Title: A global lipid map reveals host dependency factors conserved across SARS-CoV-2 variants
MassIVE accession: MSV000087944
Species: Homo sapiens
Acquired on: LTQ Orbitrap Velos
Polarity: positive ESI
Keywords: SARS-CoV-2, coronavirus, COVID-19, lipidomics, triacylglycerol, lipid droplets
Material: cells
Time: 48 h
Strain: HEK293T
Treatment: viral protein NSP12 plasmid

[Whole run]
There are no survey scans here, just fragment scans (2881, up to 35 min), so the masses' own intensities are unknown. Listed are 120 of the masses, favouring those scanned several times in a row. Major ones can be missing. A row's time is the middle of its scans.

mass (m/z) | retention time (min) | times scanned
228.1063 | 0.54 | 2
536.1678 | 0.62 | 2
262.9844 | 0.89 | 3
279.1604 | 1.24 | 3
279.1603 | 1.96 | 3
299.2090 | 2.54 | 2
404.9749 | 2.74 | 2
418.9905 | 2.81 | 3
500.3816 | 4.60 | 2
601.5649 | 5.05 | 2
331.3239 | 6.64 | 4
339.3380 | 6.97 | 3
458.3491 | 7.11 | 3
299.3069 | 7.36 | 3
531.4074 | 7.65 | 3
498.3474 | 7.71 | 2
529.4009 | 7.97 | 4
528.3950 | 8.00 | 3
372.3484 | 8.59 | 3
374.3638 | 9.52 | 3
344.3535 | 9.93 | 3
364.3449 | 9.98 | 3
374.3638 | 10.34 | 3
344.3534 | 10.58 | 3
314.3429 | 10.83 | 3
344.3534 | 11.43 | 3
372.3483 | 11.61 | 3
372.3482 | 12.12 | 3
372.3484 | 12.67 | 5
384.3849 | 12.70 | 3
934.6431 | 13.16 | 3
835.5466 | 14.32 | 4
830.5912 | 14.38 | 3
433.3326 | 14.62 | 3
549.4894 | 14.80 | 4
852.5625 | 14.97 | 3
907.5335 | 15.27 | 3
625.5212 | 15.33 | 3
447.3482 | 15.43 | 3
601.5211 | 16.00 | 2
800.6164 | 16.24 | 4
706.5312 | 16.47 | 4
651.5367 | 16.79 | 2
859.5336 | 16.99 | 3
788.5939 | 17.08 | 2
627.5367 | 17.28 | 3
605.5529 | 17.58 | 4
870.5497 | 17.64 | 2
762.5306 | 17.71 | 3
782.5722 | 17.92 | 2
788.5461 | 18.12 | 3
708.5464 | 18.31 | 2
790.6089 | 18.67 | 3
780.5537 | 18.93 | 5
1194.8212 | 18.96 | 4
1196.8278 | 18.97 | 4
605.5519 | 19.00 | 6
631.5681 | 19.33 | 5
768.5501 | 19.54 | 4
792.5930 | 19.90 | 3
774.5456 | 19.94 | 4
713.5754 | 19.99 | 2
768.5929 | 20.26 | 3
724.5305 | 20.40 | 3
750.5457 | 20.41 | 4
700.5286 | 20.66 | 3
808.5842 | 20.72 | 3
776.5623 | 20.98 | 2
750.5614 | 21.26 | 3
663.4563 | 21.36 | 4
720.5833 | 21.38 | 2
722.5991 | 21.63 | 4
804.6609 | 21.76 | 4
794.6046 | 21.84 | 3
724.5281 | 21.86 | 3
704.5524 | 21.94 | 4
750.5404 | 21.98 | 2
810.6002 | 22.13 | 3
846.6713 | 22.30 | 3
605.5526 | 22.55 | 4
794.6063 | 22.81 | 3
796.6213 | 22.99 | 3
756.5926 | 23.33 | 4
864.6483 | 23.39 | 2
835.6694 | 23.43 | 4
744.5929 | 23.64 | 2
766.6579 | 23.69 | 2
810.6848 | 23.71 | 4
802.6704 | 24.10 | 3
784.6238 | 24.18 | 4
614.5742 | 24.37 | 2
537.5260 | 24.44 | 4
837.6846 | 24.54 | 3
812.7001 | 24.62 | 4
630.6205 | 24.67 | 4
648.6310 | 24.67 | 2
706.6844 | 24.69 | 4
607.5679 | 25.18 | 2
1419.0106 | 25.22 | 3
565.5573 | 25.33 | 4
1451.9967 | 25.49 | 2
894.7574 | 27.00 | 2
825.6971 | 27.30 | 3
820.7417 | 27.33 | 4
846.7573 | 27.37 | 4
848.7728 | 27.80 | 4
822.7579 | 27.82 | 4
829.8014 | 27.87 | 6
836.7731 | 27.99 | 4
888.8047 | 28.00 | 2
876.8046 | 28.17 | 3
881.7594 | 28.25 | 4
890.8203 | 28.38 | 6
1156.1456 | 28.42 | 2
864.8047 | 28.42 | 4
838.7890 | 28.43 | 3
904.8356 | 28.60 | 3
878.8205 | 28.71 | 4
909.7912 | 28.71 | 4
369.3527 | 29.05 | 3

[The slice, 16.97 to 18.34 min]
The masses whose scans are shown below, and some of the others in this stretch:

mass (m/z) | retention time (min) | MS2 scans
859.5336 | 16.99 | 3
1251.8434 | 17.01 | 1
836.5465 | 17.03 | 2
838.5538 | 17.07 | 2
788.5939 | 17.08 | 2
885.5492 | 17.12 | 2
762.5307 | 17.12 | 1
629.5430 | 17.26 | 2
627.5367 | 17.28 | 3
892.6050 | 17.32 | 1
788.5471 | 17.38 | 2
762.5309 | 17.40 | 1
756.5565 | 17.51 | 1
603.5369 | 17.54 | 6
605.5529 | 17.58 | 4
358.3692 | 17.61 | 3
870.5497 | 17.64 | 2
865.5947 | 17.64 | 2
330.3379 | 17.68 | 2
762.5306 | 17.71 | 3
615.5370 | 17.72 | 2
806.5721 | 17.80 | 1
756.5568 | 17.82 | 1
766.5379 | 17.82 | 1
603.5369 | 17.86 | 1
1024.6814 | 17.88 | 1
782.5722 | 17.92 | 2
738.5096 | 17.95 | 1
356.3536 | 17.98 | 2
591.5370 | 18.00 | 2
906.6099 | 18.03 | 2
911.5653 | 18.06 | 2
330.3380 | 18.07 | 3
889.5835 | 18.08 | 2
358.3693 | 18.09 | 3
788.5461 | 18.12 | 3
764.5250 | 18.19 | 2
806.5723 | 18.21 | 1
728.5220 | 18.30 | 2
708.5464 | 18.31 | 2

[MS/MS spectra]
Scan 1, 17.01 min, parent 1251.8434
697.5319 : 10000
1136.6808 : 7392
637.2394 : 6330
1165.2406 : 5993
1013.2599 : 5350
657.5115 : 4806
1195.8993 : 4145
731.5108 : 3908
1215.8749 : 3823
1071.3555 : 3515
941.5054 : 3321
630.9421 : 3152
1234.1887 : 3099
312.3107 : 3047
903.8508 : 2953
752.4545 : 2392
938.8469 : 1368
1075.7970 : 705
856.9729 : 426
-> Best ion formula, uncertain: C63H112N12NaO12+. Another ion of the same compound would help confirm this. Much of the strong signal is not assigned to this ion.

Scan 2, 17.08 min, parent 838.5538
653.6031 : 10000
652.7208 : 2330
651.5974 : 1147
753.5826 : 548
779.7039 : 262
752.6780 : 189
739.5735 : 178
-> Best ion formula, uncertain: C46H79NO10P+. The selected precursor is its M+2 isotope peak.

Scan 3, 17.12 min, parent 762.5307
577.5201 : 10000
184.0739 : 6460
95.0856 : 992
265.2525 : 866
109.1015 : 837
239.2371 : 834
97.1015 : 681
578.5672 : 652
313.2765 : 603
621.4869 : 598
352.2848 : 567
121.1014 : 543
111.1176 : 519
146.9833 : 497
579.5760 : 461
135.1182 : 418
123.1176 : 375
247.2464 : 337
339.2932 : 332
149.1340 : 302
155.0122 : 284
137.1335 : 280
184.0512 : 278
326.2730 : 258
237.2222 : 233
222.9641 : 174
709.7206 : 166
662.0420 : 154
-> Tentatively the lipid PS 34:1 (C40H76NO10P, [M+H]+).
Peaks:
95.0856 = C7H11+
97.1015 = C7H13+
109.1015 = C8H13+
111.1176 = C8H15+
121.1014 = C9H13+
135.1182 = C10H15+
184.0739 = C5H15NO4P+
239.2371 = C16H31O+
577.5201 = C37H69O4+
621.4869 = C34H70O7P+

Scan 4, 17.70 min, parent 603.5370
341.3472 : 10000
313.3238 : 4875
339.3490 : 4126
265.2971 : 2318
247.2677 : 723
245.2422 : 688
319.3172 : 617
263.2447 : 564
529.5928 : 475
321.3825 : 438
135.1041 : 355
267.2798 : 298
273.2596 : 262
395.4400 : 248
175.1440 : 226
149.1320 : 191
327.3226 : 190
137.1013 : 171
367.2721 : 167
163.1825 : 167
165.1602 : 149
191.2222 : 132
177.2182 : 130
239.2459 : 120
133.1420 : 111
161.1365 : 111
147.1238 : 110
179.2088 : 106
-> Composition C39H71O4+; not identified further. This scan alone may not settle the call. Much of the strong signal is not assigned to this ion.

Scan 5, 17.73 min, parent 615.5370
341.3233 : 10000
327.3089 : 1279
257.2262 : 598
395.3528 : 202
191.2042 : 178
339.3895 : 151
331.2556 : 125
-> Best ion formula, uncertain: C40H71O4+. This scan alone may not settle the call.

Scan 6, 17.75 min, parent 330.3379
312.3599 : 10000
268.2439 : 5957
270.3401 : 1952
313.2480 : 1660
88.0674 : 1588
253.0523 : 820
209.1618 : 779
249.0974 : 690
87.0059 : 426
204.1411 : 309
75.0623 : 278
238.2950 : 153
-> Best ion formula, uncertain: C20H44NO2+. Much of the strong signal is not assigned to this ion.

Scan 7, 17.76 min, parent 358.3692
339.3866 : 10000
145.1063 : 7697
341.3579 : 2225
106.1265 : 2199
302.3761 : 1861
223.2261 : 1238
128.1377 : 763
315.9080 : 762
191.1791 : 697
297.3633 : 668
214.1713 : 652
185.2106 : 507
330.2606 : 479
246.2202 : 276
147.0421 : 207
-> Best ion formula, uncertain: C22H48NO2+.

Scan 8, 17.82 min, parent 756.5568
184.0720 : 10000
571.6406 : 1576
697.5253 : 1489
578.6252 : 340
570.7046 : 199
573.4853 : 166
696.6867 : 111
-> Best ion formula, uncertain: C42H79NO8P+. This scan alone may not settle the call.

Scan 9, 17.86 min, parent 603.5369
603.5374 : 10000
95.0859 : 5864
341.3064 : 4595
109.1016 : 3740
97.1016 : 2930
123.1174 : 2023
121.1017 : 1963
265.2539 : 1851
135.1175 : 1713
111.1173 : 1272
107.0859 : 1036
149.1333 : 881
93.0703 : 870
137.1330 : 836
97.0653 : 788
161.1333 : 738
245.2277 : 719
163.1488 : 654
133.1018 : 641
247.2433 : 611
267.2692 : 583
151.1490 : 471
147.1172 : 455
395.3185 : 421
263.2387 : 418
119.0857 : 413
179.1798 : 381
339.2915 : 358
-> Ion C39H71O4+, likely [M+H-H2O]+ of C39H72O5; structure open.
Peaks:
93.0703 = C7H9+
95.0859 = C7H11+
97.0653 = C6H9O+
97.1016 = C7H13+
107.0859 = C8H11+
109.1016 = C8H13+
111.1173 = C8H15+
119.0857 = C9H11+
121.1017 = C9H13+
123.1174 = C9H15+
133.1018 = C10H13+
135.1175 = C10H15+
137.1330 = C10H17+
147.1172 = C11H15+
149.1333 = C11H17+
151.1490 = C11H19+
161.1333 = C12H17+
163.1488 = C12H19+
179.1798 = C13H23+
245.2277 = C18H29+
247.2433 = C18H31+
263.2387 = C18H31O+
265.2539 = C18H33O+
267.2692 = C18H35O+
339.2915 = C21H39O3+
341.3064 = C21H41O3+
603.5374 = C39H71O4+ precursor

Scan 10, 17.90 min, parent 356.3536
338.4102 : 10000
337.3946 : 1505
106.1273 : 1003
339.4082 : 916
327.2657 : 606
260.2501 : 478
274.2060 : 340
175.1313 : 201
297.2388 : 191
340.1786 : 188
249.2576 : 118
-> Composition C22H46NO2+; not identified further. Much of the strong signal is not assigned to this ion.

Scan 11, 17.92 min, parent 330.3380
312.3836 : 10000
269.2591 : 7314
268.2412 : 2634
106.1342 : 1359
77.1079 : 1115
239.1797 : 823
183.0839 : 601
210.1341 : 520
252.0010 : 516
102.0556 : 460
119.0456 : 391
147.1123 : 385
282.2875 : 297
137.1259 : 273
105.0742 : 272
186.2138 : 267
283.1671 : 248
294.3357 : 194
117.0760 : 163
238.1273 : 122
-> Best ion formula, uncertain: C20H44NO2+. Much of the strong signal is not assigned to this ion.

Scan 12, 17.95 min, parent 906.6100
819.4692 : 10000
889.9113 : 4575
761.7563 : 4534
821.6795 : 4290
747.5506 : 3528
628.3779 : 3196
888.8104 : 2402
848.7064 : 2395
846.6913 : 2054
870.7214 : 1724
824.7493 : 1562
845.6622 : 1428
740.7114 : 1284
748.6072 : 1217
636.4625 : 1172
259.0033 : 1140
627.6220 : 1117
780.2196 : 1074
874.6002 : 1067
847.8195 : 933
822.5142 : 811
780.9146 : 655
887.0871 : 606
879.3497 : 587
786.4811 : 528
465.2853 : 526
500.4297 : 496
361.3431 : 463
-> Best ion formula, uncertain: C47H89NO13P+. Much of the strong signal is not assigned to this ion.

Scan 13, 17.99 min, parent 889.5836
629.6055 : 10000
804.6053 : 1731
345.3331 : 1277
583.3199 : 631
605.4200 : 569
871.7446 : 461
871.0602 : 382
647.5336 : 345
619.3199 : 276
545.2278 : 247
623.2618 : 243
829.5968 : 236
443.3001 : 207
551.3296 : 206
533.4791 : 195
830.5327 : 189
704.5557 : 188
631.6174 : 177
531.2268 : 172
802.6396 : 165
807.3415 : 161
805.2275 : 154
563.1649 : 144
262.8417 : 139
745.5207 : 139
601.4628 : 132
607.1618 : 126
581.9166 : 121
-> Tentatively the lipid PI 38:3 (C47H85O13P, [M+H]+). This scan alone may not settle the call.
Peaks:
605.4200 = C32H62O8P+
629.6055 = C46H77+

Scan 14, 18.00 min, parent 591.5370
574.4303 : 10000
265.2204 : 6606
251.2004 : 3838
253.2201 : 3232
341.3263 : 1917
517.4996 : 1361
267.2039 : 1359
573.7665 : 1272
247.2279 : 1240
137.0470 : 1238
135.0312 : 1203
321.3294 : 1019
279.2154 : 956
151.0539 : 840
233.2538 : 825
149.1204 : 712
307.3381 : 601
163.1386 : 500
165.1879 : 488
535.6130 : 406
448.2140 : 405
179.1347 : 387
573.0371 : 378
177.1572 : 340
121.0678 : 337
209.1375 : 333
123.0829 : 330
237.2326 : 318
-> Composition C38H71O4+; not identified further. This scan alone may not settle the call. Much of the strong signal is not assigned to this ion.

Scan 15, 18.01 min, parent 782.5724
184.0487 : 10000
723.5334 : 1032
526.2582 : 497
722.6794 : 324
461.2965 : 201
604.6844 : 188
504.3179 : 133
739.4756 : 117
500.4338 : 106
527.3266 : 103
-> Best ion formula, uncertain: C44H81NO8P+. This scan alone may not settle the call.

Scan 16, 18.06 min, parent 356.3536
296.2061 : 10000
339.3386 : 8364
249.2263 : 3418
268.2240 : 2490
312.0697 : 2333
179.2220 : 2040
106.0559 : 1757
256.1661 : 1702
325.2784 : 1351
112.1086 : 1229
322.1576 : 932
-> Best ion formula, uncertain: C22H46NO2+. Much of the strong signal is not assigned to this ion.

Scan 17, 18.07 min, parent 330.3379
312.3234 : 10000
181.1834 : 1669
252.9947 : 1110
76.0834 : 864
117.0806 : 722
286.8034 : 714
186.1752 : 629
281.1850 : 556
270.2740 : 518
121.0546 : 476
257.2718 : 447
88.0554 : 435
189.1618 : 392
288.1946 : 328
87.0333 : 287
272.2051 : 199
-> Best ion formula, uncertain: C20H44NO2+.

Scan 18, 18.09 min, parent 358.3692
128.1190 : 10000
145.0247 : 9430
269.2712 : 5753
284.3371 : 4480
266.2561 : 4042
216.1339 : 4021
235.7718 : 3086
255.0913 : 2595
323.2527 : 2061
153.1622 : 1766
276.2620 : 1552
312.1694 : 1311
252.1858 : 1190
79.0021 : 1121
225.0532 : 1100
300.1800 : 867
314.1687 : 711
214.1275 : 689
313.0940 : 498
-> Best ion formula, uncertain: C22H48NO2+.

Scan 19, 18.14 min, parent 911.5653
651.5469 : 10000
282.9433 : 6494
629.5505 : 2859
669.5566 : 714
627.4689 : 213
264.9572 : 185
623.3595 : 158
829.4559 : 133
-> Elutes with scan 13, and the two masses fit one molecule, C47H85O13P, as [M+H]+ there and [M+Na]+ here. So this ion is probably C47H85NaO13P+.
Peaks:
629.5505 = C39H74NaO4+
651.5469 = C38H77NaO4P+
669.5566 = C38H79NaO5P+

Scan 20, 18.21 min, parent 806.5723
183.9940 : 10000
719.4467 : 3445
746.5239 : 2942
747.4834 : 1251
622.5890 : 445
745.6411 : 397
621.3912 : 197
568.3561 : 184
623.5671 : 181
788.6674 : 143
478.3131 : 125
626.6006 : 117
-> Best ion formula, uncertain: C46H81NO8P+. This scan alone may not settle the call.

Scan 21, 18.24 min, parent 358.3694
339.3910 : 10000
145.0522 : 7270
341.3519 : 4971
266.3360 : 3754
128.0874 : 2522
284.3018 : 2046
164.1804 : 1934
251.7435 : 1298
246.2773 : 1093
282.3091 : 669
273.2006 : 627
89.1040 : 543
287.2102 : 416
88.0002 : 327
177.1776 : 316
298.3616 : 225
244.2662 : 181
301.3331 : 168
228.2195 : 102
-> Composition C22H48NO2+; not identified further. This scan alone may not settle the call.

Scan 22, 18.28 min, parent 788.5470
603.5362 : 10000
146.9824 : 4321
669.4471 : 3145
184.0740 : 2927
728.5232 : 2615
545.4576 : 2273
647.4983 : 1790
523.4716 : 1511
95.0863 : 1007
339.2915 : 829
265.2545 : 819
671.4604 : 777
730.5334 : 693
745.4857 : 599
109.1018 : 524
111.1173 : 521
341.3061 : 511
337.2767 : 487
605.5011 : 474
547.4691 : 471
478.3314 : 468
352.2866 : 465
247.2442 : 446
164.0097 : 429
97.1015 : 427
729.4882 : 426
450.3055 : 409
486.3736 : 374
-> Ion C42H79NO10P+, likely [M+H]+ of C42H78NO10P; structure open. Class: Glycerophospholipids.
Peaks:
95.0863 = C7H11+
97.1015 = C7H13+
109.1018 = C8H13+
111.1173 = C8H15+
184.0740 = C5H15NO4P+
265.2545 = C18H33O+
339.2915 = C21H39O3+
341.3061 = C21H41O3+
352.2866 = C21H38NO3+
478.3314 = C24H49NO6P+
545.4576 = C35H61O4+
603.5362 = C39H71O4+
728.5232 = C40H75NO8P+

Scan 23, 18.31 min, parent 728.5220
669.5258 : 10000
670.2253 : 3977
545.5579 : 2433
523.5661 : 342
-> Composition C38H76NNaO8P+; not identified further. This scan alone may not settle the call.

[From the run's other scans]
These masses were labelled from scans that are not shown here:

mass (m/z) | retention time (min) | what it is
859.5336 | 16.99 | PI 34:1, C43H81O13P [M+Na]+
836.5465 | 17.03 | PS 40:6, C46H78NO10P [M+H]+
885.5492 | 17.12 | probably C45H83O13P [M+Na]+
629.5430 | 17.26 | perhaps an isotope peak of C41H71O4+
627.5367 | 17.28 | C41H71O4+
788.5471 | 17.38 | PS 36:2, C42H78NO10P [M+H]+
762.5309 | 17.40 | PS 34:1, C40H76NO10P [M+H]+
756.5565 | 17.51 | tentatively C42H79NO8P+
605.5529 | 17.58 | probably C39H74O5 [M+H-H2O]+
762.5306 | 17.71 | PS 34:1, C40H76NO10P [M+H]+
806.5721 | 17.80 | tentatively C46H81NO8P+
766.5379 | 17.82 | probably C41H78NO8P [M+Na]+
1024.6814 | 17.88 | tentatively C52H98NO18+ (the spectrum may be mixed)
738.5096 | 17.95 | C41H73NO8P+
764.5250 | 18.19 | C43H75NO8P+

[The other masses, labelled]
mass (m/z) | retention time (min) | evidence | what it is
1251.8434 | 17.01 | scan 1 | tentatively C63H112N12NaO12+ (the spectrum may be mixed)
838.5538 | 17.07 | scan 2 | perhaps an isotope peak of C46H79NO10P+
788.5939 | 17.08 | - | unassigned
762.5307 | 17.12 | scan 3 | tentatively PS 34:1, C40H76NO10P [M+H]+
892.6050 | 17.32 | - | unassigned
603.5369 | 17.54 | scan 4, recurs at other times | probably C39H71O4+ (the spectrum may be mixed) (perhaps background, or a peak's tail)
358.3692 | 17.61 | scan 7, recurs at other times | tentatively C22H48NO2+ (perhaps background, or a peak's tail)
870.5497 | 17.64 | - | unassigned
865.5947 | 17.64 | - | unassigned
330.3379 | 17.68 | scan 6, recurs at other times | tentatively C20H44NO2+ (the spectrum may be mixed) (perhaps background, or a peak's tail)
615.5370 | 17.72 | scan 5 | tentatively C40H71O4+
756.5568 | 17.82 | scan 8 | tentatively C42H79NO8P+
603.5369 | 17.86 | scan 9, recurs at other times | probably C39H72O5 [M+H-H2O]+ (perhaps background, or a peak's tail)
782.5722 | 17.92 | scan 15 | tentatively C44H81NO8P+
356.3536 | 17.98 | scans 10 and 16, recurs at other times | probably C22H46NO2+ (the spectrum may be mixed) (perhaps background, or a peak's tail)
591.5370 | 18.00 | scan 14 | probably C38H71O4+ (the spectrum may be mixed)
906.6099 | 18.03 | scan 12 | tentatively C47H89NO13P+ (the spectrum may be mixed)
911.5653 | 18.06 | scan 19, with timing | probably [M+Na]+ of the molecule that gives 889.5835 (tentatively PI 38:3)
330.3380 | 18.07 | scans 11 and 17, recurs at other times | tentatively C20H44NO2+ (the spectrum may be mixed) (perhaps background, or a peak's tail)
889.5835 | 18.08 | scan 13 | tentatively PI 38:3, C47H85O13P [M+H]+
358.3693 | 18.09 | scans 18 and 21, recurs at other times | tentatively C22H48NO2+ (perhaps background, or a peak's tail)
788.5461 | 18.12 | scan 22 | probably C42H78NO10P [M+H]+
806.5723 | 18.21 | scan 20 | tentatively C46H81NO8P+
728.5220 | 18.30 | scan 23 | probably C38H76NNaO8P+
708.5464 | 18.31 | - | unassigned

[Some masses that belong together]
- At 18.08 min, 2 masses probably come from one molecule, tentatively PI 38:3 (C47H85O13P): 889.5835 [M+H]+ and 911.5653 [M+Na]+.